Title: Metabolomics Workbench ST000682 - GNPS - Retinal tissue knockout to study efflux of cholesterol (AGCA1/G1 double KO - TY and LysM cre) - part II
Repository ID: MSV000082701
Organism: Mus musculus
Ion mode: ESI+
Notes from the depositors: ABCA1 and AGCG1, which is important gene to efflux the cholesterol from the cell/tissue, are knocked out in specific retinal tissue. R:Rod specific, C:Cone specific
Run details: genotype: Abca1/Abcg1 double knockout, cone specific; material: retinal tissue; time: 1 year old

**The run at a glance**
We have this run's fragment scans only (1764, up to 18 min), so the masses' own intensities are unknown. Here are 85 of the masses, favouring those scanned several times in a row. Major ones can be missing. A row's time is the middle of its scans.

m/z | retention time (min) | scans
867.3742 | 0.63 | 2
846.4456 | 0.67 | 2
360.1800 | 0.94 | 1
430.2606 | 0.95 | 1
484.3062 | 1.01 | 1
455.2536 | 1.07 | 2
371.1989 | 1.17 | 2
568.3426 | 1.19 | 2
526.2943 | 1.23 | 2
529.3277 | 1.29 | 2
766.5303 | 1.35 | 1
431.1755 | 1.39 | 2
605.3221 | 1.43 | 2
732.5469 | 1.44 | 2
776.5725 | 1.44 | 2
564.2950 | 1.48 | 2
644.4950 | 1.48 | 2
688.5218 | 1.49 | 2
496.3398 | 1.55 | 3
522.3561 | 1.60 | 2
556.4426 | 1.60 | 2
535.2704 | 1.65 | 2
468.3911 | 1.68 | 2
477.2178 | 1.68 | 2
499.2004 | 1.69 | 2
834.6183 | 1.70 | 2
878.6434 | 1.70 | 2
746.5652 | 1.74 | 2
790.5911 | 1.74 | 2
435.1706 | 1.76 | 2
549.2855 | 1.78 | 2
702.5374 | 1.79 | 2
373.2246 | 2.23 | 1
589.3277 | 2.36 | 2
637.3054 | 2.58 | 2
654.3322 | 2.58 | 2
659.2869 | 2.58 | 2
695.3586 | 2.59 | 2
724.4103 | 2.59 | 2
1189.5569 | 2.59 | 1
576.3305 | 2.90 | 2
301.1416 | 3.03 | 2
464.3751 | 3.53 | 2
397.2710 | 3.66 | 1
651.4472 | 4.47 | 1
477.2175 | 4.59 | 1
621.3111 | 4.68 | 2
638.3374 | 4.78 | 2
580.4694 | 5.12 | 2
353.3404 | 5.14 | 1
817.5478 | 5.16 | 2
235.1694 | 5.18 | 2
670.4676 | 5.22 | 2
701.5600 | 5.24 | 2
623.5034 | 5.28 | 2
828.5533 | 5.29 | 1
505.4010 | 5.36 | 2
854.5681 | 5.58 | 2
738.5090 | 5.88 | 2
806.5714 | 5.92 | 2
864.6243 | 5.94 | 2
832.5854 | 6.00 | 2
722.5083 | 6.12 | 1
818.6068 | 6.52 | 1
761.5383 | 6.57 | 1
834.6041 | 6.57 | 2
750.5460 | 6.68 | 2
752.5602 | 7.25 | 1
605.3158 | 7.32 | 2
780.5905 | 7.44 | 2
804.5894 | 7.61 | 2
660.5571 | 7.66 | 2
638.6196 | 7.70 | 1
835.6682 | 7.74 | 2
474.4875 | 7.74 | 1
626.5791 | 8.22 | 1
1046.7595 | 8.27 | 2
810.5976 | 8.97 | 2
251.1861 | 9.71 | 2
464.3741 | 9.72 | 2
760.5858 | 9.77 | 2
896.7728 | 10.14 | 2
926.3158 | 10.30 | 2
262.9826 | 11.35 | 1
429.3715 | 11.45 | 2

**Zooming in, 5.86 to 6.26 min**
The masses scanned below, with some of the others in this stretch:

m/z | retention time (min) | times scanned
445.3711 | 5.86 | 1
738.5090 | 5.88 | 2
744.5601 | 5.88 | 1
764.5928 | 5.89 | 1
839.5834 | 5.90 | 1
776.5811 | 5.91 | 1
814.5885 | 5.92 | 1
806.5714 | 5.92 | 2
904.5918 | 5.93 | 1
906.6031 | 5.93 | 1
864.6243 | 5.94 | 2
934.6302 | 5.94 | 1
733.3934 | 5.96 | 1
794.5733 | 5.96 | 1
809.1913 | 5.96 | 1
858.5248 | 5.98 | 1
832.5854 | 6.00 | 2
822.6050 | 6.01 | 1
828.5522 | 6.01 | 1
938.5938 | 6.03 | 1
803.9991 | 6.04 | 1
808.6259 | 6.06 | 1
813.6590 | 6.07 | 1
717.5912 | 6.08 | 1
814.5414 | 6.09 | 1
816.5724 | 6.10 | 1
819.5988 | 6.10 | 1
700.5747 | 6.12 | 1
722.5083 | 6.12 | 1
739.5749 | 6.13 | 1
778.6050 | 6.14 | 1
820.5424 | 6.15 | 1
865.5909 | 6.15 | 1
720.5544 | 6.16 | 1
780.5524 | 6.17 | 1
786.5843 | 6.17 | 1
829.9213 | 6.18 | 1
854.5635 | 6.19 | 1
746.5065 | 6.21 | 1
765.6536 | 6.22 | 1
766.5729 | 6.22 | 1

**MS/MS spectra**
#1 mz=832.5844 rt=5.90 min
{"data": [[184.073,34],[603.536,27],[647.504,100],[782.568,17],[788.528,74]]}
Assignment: Ion C48H83NO8P+, likely [M+H]+ of C48H82NO8P; structure open.
Peak assignments:
m/z 782.568 C44H81NO8P+
m/z 603.536 C39H71O4+
m/z 184.073 C5H15NO4P+

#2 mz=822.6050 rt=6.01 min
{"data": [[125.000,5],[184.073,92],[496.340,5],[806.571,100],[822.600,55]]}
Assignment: The ion is C47H85NO8P+.
Peak assignments:
m/z 822.600 precursor
m/z 806.571 C46H81NO8P+
m/z 496.340 C24H51NO7P+
m/z 184.073 C5H15NO4P+
m/z 125.000 C2H6O4P+

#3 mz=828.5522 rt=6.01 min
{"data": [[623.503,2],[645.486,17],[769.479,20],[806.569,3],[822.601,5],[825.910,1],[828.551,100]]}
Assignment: Ion C46H80NNaO8P+, likely [M+Na]+ of C46H80NO8P; structure open. Likely class: Glycerophospholipids.
Peak assignments:
m/z 828.551 precursor
m/z 769.479 C43H71NaO8P+

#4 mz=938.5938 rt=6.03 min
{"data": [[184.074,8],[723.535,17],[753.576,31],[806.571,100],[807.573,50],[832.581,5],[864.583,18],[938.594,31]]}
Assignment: A weak lead: PS 48:11, C54H84NO10P, [M+H]+.
Peak assignments:
m/z 938.594 precursor
m/z 184.074 C5H15NO4P+

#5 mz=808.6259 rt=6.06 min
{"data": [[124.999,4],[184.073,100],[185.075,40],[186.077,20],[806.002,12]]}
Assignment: Level 4: C47H87NO7P+.
Peak assignments:
m/z 184.073 C5H15NO4P+
m/z 124.999 C2H6O4P+

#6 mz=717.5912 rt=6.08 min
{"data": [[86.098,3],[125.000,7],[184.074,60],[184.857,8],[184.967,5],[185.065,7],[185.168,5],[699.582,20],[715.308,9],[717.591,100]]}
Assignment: Level 3: SM 35:1;O2 | C40H81N2O6P | [M+H]+. Sum composition; the individual chains are not resolved.
Peak assignments:
m/z 717.591 precursor
m/z 699.582 C40H80N2O5P+
m/z 184.074 C5H15NO4P+
m/z 125.000 C2H6O4P+

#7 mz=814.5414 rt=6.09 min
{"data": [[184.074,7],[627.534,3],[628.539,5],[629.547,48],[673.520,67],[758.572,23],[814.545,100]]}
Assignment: Precursor ion composition C47H77NO8P+; no structure assigned.
Peak assignments:
m/z 814.545 precursor
m/z 673.520 C45H69O4+
m/z 629.547 C41H73O4+
m/z 627.534 C41H71O4+
m/z 184.074 C5H15NO4P+

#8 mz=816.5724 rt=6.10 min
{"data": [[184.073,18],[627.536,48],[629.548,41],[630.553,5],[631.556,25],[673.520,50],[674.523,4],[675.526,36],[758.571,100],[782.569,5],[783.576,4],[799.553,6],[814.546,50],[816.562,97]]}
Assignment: Precursor ion composition C44H83NO10P+; no structure assigned.
Peak assignments:
m/z 799.553 C44H80O10P+
m/z 758.571 C42H81NO8P+
m/z 629.548 C41H73O4+
m/z 627.536 C41H71O4+
m/z 184.073 C5H15NO4P+

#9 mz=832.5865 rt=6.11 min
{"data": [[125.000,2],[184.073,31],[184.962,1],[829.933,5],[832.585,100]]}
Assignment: Fragments are those of a phosphatidylcholine. Mass fits PC 40:7, C48H82NO8P, as [M+H]+.
Peak assignments:
m/z 832.585 precursor
m/z 184.073 C5H15NO4P+
m/z 125.000 C2H6O4P+

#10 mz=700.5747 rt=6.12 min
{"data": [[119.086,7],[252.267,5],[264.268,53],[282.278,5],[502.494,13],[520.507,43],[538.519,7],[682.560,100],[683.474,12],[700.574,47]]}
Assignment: [M+H]+ of HexCer 18:1;O2/16:0, C40H77NO8 (rule-based lipid annotation).
Peak assignments:
m/z 700.574 precursor
m/z 682.560 C40H76NO7+
m/z 538.519 C34H68NO3+
m/z 520.507 C34H66NO2+
m/z 282.278 C18H36NO+
m/z 264.268 C18H34N+
m/z 252.267 C17H34N+
m/z 119.086 C9H11+

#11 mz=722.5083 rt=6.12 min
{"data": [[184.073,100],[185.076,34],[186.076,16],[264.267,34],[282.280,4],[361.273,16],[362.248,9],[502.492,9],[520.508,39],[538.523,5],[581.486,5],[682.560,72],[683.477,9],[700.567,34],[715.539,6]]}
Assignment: Tentative composition C41H73NO7P+. This scan alone may not settle the call.
Peak assignments:
m/z 520.508 C34H66NO2+
m/z 362.248 C25H32NO+
m/z 361.273 C23H37O3+
m/z 282.280 C18H36NO+
m/z 264.267 C18H34N+
m/z 184.073 C5H15NO4P+

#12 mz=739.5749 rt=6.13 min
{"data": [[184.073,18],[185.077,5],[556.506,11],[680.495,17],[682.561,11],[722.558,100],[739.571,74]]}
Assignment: Appears at about the same time as scan 6, and the two masses fit one molecule, C40H81N2O6P, as [M+H]+ there and [M+Na]+ here. That would make the ion C40H81N2NaO6P+.

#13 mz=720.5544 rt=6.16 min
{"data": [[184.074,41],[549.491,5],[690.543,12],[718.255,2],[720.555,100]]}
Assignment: [M+H]+ of PC 31:0, C39H78NO8P (rule-based lipid annotation).
Peak assignments:
m/z 720.555 precursor
m/z 690.543 C38H77NO7P+
m/z 184.074 C5H15NO4P+

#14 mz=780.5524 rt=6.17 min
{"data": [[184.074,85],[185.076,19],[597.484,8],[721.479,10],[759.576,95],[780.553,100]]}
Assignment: The ion is C44H79NO8P+.

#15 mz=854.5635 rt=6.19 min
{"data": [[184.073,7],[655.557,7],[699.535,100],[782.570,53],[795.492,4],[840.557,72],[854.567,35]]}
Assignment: A weak lead: PC 40:7, C48H82NO8P, [M+Na]+. This ion alone may not settle the call.
Peak assignments:
m/z 854.567 precursor
m/z 795.492 C45H73NaO8P+

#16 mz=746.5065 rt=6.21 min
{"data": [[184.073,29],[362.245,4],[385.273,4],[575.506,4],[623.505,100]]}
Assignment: Likely the lipid PE 38:6 (C43H74NO8P, [M+H-H2O]+).
Peak assignments:
m/z 623.505 C41H67O4+
m/z 362.245 C18H37NO4P+
m/z 184.073 C5H15NO4P+

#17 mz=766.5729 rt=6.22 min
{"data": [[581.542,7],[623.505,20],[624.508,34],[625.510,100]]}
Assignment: Tentative composition C44H81NO7P+.
Peak assignments:
m/z 623.505 C41H67O4+

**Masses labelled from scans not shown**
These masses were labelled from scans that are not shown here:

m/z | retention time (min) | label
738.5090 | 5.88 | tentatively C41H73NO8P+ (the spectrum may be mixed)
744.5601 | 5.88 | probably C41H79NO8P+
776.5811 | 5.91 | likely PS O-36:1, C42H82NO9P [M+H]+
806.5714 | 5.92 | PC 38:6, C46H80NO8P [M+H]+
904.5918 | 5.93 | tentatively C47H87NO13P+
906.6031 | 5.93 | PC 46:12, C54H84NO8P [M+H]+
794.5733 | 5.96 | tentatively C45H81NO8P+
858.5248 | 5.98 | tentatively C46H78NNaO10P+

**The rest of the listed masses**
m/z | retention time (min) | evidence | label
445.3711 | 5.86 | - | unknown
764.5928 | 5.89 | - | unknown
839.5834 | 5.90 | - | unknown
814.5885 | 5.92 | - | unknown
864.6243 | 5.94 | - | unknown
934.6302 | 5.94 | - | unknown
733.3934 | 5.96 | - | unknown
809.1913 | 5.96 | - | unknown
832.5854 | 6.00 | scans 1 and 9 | PC 40:7, C48H82NO8P [M+H]+
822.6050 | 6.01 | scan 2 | C47H85NO8P+
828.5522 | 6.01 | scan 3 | probably C46H80NO8P [M+Na]+
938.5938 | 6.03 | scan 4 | tentatively PS 48:11, C54H84NO10P [M+H]+
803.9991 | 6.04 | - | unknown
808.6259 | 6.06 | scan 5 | C47H87NO7P+
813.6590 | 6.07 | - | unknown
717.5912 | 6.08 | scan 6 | SM 35:1;O2, C40H81N2O6P [M+H]+
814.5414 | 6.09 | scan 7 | C47H77NO8P+
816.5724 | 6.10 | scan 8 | C44H83NO10P+
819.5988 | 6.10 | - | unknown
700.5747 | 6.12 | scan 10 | HexCer 18:1;O2/16:0, C40H77NO8 [M+H]+
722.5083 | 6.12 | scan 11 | tentatively C41H73NO7P+
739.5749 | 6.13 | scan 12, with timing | probably [M+Na]+ of the molecule that gives 717.5912 (SM 35:1;O2)
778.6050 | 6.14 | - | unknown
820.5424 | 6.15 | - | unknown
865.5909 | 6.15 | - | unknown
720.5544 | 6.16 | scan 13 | PC 31:0, C39H78NO8P [M+H]+
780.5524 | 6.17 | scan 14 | probably C44H79NO8P+
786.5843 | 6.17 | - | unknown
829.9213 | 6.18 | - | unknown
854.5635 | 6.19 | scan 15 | tentatively PC 40:7, C48H82NO8P [M+Na]+
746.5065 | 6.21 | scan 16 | likely PE 38:6, C43H74NO8P [M+H-H2O]+
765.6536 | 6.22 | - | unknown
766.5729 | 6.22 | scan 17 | tentatively C44H81NO7P+

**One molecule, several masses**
- At 6.08 min, 2 masses probably come from one molecule, SM 35:1;O2 (C40H81N2O6P): 717.5912 [M+H]+ and 739.5749 [M+Na]+.